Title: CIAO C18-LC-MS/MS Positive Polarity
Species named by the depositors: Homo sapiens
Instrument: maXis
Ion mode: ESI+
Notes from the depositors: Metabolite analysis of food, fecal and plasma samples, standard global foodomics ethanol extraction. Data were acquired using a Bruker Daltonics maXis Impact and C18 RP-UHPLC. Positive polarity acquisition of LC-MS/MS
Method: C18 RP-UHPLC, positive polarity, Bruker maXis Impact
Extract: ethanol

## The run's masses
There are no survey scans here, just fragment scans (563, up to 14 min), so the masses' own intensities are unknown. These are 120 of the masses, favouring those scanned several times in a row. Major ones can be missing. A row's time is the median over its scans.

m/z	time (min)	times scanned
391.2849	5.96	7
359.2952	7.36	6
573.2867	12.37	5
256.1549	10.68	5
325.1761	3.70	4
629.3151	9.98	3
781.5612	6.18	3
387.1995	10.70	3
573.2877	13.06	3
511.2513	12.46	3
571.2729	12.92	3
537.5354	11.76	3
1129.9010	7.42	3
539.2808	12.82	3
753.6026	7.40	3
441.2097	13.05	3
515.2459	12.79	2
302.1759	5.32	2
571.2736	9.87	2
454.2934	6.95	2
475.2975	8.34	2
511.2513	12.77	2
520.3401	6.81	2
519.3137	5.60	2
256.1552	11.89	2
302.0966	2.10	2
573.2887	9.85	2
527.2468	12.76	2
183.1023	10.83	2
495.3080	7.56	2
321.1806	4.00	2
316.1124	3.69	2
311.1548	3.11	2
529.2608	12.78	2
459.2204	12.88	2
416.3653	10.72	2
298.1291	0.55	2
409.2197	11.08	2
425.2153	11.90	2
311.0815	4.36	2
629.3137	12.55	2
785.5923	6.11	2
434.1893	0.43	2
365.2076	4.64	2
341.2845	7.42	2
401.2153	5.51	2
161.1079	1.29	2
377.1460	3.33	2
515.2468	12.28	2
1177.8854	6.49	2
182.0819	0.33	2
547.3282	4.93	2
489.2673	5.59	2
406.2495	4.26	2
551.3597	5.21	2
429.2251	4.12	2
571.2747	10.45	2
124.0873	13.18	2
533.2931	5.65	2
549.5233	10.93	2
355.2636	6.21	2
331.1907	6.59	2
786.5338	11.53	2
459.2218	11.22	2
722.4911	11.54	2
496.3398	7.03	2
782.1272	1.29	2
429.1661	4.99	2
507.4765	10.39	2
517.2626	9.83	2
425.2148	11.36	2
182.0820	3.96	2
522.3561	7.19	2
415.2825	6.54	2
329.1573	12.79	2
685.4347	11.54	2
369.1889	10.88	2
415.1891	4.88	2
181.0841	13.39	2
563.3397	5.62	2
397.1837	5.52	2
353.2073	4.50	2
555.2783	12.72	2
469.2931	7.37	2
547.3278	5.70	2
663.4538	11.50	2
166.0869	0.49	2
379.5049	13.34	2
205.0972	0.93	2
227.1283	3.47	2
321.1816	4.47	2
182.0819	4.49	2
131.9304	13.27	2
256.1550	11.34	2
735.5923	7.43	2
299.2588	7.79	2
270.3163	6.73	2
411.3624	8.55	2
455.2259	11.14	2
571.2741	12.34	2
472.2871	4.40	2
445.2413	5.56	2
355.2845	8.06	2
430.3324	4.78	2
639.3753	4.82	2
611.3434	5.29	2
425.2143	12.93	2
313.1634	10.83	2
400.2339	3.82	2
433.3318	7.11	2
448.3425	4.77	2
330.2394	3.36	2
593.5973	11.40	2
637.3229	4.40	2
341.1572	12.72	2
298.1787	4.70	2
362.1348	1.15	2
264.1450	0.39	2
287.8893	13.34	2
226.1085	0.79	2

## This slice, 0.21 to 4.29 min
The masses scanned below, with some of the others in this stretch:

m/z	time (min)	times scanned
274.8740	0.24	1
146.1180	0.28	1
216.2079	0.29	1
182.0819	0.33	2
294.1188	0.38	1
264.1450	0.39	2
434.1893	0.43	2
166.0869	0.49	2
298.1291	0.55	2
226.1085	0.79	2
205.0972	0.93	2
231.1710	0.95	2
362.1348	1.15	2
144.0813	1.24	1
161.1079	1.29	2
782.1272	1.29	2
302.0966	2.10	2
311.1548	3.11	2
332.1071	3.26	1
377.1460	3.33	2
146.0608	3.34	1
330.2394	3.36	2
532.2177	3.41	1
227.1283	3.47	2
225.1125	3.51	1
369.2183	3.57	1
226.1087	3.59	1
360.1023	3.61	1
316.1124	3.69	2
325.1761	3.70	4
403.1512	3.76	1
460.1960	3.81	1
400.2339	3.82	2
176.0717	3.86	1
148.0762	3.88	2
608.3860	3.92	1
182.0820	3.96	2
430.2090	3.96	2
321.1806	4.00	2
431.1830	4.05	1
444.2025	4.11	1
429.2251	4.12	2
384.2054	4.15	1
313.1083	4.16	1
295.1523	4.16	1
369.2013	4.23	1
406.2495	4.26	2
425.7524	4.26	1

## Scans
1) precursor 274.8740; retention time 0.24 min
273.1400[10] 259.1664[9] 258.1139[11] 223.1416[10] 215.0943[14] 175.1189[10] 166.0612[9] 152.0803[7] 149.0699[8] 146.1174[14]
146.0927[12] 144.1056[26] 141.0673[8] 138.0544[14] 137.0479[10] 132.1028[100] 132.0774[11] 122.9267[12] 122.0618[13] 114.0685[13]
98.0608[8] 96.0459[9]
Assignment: Unknown.

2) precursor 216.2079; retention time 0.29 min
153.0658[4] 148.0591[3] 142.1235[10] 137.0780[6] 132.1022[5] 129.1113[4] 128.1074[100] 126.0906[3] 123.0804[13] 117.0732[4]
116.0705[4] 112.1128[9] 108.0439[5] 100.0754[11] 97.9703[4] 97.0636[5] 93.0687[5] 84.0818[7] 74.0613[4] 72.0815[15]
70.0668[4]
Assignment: Ion C11H26N3O+, likely [M+H]+ of C11H25N3O; structure open. (p = 0.76).
Chance of each structure for C11H25N3O [M+H]+:
- 0.06 CCCC(=O)NCCCNCCCCN (in silico)
- 0.05 CCCC(=O)NCCCCNCCCN (in silico)
- 0.89 other
Peaks:
- 142.1235 C8H16NO+
- 128.1074 C7H14NO+
- 112.1128 C7H14N+
- 100.0754 C5H10NO+
- 93.0687 C7H9+
- 84.0818 C5H10N+
- 74.0613 C3H8NO+
- 72.0815 C4H10N+

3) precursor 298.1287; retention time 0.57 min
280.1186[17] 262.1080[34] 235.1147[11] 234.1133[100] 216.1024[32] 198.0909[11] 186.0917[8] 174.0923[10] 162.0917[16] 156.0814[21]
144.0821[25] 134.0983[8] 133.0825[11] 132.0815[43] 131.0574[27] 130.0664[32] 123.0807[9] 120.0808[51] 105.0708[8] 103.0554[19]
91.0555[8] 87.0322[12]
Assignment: Ion C14H20NO6+, likely [M+H]+ of C14H19NO6; structure open. (p = 0.98). Class: Carboxylic acids and derivatives.
Chance of each structure for C14H19NO6 [M+H]+:
- 0.28 O=C(O)C(Cc1ccccc1)NCC1(O)OCC(O)C1O
- 0.05 O=CC(NC(Cc1ccccc1)C(=O)O)C(O)C(O)CO (in silico)
- 0.03 O=C(O)C(Cc1ccccc1)N=CC(O)C(O)C(O)CO (in silico)
- 0.64 other
Peaks:
- 280.1186 C14H18NO5+
- 262.1080 C14H16NO4+
- 234.1133 C13H16NO3+
- 216.1024 C13H14NO2+
- 198.0909 C13H12NO+
- 186.0917 C12H12NO+
- 174.0923 C11H12NO+
- 162.0917 C10H12NO+
- 156.0814 C11H10N+
- 144.0821 C10H10N+
- 134.0983 C9H12N+
- 132.0815 C9H10N+
- 130.0664 C9H8N+
- 120.0808 C8H10N+
- 105.0708 C8H9+
- 103.0554 C8H7+
- 91.0555 C7H7+

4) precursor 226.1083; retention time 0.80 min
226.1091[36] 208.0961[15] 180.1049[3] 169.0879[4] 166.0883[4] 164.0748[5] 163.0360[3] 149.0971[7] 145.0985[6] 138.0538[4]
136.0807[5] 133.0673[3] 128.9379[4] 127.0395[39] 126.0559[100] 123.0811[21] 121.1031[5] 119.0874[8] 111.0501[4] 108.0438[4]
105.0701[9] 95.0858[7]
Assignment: Ion C11H16NO4+, likely [M+H]+ of C11H15NO4; structure open. (p = 0.91).
Chance of each structure for C11H15NO4 [M+H]+:
- 0.22 5-(3-hydroxy-2-methyl-4-oxo-1-pyridinyl)pentanoic acid, Cc1c(O)c(=O)ccn1CCCCC(=O)O
- 0.78 other
Peaks:
- 226.1091 precursor
- 208.0961 C11H14NO3+
- 169.0879 C9H13O3+
- 149.0971 C10H13O+
- 127.0395 C6H7O3+
- 126.0559 C6H8NO2+
- 119.0874 C9H11+
- 105.0701 C8H9+
- 95.0858 C7H11+

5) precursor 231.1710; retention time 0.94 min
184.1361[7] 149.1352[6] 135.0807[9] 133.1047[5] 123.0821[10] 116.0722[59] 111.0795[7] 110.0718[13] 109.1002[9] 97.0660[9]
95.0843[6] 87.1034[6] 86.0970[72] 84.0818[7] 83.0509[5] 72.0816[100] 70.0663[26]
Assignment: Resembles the [M+H]+ spectrum of Leucylproline (CC(C)CC(N)C(=O)N1CCCC1C(=O)O, m/z 229.1547); the precursor differs by +H2. That gives C11H22N2O3 ([M+H]+). The link is tentative.
Peaks:
- 116.0722 C5H10NO2+
- 109.1002 C8H13+
- 86.0970 C5H12N+
- 84.0818 C5H10N+
- 72.0816 C4H10N+
- 70.0663 C4H8N+

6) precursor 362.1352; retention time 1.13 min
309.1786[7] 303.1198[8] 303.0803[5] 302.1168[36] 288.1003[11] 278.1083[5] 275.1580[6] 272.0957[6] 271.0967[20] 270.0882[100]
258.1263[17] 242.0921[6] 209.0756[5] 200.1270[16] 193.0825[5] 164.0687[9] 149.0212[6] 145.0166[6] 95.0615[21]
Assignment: Ion C17H20N3O6+, likely [M+H]+ of C17H19N3O6; structure open. (p = 0.85).
Chance of each structure for C17H19N3O6 [M+H]+:
- 0.18 CON=C(C)c1cccc(Oc2nc(OC)cc(OC)n2)c1C(=O)OC
- 0.03 COC(=O)CC1(C(=O)OC)NC(c2cccnc2)C2C(=O)N(C)C(=O)C21
- 0.79 other
Peaks:
- 302.1168 C15H16N3O4+
- 288.1003 C14H14N3O4+
- 271.0967 C16H15O4+
- 270.0882 C14H12N3O3+
- 242.0921 C13H12N3O2+
- 193.0825 C6H13N2O5+
- 149.0212 C3H5N2O5+
- 95.0615 C5H7N2+

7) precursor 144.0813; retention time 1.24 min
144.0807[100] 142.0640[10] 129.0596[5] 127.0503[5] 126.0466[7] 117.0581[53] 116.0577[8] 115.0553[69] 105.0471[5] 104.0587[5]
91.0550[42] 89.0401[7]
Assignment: The ion is C10H10N+. (p = 1.00). Class: Indoles and derivatives.
Peaks:
- 144.0807 precursor
- 115.0553 C9H7+
- 91.0550 C7H7+
- 89.0401 C7H5+

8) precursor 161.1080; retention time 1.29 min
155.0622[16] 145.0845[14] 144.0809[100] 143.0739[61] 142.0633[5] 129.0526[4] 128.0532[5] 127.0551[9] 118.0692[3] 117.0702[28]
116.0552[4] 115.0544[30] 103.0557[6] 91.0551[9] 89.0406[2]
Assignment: [M+H]+ of C10H12N2, probably Tryptamine, NCCc1c[nH]c2ccccc12. (p = 0.83). Class: Indoles and derivatives.
Chance of each structure for C10H12N2 [M+H]+:
- 0.83 Tryptamine, NCCc1c[nH]c2ccccc12
- 0.17 other
Peaks:
- 144.0809 C10H10N+
- 117.0702 C9H9+
- 115.0544 C9H7+
- 103.0557 C8H7+
- 91.0551 C7H7+

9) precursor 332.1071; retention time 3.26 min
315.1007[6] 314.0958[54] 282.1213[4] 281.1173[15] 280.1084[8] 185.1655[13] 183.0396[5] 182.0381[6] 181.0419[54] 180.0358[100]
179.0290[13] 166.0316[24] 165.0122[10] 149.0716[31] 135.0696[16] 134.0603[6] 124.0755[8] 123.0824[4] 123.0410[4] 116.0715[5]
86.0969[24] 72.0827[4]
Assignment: Ion C16H18N3O3S+, likely [M+H]+ of C16H17N3O3S; structure open. (p = 0.95). Class: Benzimidazoles.
Chance of each structure for C16H17N3O3S [M+H]+:
- 0.16 COc1ccc2nc(SCc3[nH]cc(C)c(=O)c3CO)[nH]c2c1 (in silico)
- 0.05 COc1ccc2nc(S(=O)Cc3[nH]cc(C)c(=O)c3C)[nH]c2c1
- 0.79 other
Peaks:
- 314.0958 C16H16N3O2S+
- 280.1084 C16H14N3O2+
- 179.0290 C8H7N2OS+
- 166.0316 C8H8NOS+
- 165.0122 C7H5N2OS+
- 149.0716 C8H9N2O+
- 134.0603 C8H8NO+
- 124.0755 C7H10NO+
- 116.0715 C5H10NO2+
- 86.0969 C5H12N+

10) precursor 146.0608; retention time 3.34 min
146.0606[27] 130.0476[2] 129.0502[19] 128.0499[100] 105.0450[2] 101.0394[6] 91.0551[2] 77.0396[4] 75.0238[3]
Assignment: The ion is C9H8NO+. (p = 1.00). Class: Isoquinolines and derivatives.
Peaks:
- 146.0606 precursor
- 128.0499 C9H6N+
- 101.0394 C8H5+

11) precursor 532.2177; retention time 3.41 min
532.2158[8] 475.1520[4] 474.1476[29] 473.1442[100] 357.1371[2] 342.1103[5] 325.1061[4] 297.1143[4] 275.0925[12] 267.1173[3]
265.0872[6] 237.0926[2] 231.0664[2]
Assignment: Candidate ion formulas, none certain: C27H34NO10+ 0.38; C25H35NNaO10+ 0.11. Losses from the precursor: C3H9N to 473.1442.

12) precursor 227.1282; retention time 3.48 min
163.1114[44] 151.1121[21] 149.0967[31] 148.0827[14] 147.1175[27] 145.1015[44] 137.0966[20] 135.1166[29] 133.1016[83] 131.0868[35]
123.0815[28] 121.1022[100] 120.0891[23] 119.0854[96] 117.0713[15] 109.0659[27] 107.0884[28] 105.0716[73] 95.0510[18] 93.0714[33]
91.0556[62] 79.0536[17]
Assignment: Ion C12H19O4+, likely [M+H]+ of C12H18O4; structure open. (p = 0.75).
Peaks:
- 163.1114 C11H15O+
- 151.1121 C10H15O+
- 149.0967 C10H13O+
- 147.1175 C11H15+
- 145.1015 C11H13+
- 137.0966 C9H13O+
- 135.1166 C10H15+
- 133.1016 C10H13+
- 131.0868 C10H11+
- 119.0854 C9H11+
- 117.0713 C9H9+
- 109.0659 C7H9O+
- 105.0716 C8H9+
- 95.0510 C6H7O+
- 93.0714 C7H9+
- 91.0556 C7H7+
- 79.0536 C6H7+

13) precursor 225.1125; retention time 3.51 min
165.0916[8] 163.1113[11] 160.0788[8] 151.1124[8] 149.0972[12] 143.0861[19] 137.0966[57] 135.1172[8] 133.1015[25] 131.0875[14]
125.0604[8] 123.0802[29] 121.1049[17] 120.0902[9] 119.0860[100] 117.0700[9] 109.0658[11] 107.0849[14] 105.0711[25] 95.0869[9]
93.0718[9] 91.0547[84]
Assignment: The ion is C12H17O4+. (p = 1.00).
Peaks:
- 165.0916 C10H13O2+
- 163.1113 C11H15O+
- 151.1124 C10H15O+
- 149.0972 C10H13O+
- 143.0861 C11H11+
- 137.0966 C9H13O+
- 135.1172 C10H15+
- 133.1015 C10H13+
- 131.0875 C10H11+
- 125.0604 C7H9O2+
- 119.0860 C9H11+
- 117.0700 C9H9+
- 109.0658 C7H9O+
- 107.0849 C8H11+
- 105.0711 C8H9+
- 95.0869 C7H11+
- 93.0718 C7H9+
- 91.0547 C7H7+

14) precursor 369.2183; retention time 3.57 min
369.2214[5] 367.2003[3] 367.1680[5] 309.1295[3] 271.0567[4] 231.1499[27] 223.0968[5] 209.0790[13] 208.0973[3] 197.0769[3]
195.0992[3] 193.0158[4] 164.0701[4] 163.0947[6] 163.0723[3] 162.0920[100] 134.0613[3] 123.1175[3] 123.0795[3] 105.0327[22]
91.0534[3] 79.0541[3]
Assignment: Ion C22H29N2O3+, likely [M+H]+ of C22H28N2O3; structure open. (p = 0.92).
Peaks:
- 369.2214 precursor
- 231.1499 C14H19N2O+
- 164.0701 C9H10NO2+
- 162.0920 C10H12NO+
- 105.0327 C7H5O+

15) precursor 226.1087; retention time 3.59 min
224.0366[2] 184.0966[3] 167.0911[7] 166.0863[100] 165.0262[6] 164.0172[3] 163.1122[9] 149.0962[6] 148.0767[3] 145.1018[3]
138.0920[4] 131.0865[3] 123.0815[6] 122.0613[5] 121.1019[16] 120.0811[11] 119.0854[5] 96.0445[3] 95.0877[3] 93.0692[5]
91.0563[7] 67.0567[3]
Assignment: The ion is C11H16NO4+. (p = 0.99).
Peaks:
- 166.0863 C9H12NO2+
- 149.0962 C10H13O+
- 138.0920 C8H12NO+
- 122.0613 C7H8NO+
- 120.0811 C8H10N+
- 119.0854 C9H11+
- 93.0692 C7H9+

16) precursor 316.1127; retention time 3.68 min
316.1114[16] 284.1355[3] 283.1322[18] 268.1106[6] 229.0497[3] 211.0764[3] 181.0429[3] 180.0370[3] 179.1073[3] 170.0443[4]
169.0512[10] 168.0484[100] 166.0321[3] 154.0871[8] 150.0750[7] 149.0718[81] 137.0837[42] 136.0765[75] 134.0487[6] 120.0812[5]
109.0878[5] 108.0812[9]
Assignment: Ion formula probably C16H18N3O2S+. (p = 0.66).
Chance of each structure for C16H17N3O2S [M+H]+:
- 0.15 Omeprazole 4-desmethylthioether, COc1ccc2nc(SCc3[nH]cc(C)c(=O)c3C)[nH]c2c1
- 0.85 other
Peaks:
- 316.1114 precursor
- 268.1106 C15H14N3O2+
- 168.0484 C8H10NOS+
- 154.0871 C8H12NO2+
- 149.0718 C8H9N2O+
- 136.0765 C8H10NO+
- 120.0812 C8H10N+
- 108.0812 C7H10N+

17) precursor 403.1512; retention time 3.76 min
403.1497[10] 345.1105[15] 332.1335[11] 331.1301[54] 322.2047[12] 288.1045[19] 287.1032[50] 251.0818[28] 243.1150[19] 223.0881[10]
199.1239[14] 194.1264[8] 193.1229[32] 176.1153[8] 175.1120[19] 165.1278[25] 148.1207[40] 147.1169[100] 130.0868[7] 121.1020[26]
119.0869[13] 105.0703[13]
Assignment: Candidate ion formulas, none certain: C20H23N2O7+ 0.33. Small ions: 119.0869 C9H11+, 105.0703 C8H9+.

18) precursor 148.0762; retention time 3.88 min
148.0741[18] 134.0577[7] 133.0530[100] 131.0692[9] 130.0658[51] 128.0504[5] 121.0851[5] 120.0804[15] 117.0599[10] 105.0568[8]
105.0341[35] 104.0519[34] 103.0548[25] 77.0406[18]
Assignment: Putatively 3-methyl-2-oxindole (C9H9NO, [M+H]+): CC1C(=O)Nc2ccccc21 The spectrum does not separate it from Cc1c(O)[nH]c2ccccc12. Belongs to Organoheterocyclic compounds / Indoles and derivatives.
Peaks:
- 130.0658 C9H8N+
- 120.0804 C8H10N+
- 105.0341 C7H5O+
- 103.0548 C8H7+

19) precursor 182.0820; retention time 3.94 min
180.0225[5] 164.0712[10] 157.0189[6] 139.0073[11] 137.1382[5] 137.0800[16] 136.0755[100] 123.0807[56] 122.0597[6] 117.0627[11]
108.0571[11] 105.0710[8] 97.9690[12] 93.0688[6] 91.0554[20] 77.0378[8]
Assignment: The ion is C9H12NO3+. (p = 1.00).
Peaks:
- 164.0712 C9H10NO2+
- 136.0755 C8H10NO+
- 122.0597 C7H8NO+
- 105.0710 C8H9+
- 93.0688 C7H9+
- 91.0554 C7H7+
- 77.0378 C6H5+

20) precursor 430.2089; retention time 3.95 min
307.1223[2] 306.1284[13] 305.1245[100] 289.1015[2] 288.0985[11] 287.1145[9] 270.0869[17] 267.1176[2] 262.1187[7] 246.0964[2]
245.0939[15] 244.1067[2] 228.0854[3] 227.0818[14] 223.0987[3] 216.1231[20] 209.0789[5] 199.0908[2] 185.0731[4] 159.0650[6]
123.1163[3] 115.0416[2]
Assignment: No annotation.

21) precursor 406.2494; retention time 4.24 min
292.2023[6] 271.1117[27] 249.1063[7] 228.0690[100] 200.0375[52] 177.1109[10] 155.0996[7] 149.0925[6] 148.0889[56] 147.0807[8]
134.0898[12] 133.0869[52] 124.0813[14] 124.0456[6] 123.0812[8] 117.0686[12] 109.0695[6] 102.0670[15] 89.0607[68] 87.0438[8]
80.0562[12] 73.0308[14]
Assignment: Small ions: 89.0607 C4H9O2+, 87.0438 C4H7O2+.

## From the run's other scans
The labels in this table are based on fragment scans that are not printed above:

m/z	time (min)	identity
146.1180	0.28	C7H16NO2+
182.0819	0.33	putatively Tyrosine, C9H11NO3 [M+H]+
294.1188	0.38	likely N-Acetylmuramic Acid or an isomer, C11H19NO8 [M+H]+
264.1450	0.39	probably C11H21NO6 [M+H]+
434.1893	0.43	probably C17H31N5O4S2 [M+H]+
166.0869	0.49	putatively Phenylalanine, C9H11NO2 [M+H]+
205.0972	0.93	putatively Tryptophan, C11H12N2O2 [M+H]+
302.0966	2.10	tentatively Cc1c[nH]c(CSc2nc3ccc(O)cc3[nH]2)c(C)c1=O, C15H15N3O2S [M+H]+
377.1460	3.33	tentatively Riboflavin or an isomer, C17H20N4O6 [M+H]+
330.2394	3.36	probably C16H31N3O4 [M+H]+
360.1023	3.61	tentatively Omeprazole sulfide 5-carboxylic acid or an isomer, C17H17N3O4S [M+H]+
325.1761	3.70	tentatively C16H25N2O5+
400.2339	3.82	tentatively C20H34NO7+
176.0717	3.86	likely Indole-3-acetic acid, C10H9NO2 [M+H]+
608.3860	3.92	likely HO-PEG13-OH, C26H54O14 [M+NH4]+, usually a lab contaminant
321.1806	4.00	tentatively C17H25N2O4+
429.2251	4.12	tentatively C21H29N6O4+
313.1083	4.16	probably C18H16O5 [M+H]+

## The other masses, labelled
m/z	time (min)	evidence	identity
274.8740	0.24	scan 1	unassigned
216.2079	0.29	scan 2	probably C11H25N3O [M+H]+
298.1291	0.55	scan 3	probably C14H19NO6 [M+H]+
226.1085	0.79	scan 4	probably C11H15NO4 [M+H]+
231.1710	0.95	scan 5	probably C11H22N2O3 [M+H]+
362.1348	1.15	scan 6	probably C17H19N3O6 [M+H]+
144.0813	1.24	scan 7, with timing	probably [M+H-NH3]+ of the molecule that gives 161.1079 (likely Tryptamine)
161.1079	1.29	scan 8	likely Tryptamine, C10H12N2 [M+H]+
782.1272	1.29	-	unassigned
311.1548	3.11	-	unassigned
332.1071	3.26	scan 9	probably C16H17N3O3S [M+H]+
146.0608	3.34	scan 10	C9H8NO+
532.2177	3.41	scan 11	unassigned
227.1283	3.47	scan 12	probably C12H18O4 [M+H]+
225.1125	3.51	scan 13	C12H17O4+
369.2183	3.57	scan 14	probably C22H28N2O3 [M+H]+
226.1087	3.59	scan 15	C11H16NO4+
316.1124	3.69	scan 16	tentatively C16H18N3O2S+
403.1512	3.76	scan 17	unassigned
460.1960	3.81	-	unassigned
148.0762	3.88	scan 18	putatively 3-methyl-2-oxindole or an isomer, C9H9NO [M+H]+
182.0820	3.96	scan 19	C9H12NO3+
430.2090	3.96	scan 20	unassigned
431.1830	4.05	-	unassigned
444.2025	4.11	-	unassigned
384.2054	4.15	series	likely an ethoxylated polymer, in a series 44.026 Da apart in neutral mass
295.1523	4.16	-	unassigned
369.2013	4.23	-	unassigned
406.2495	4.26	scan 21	unassigned
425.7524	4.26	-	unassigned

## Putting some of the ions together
- At 1.29 min, 2 masses probably come from one molecule, likely Tryptamine (C10H12N2): 161.1079 [M+H]+ and 144.0813 [M+H-NH3]+.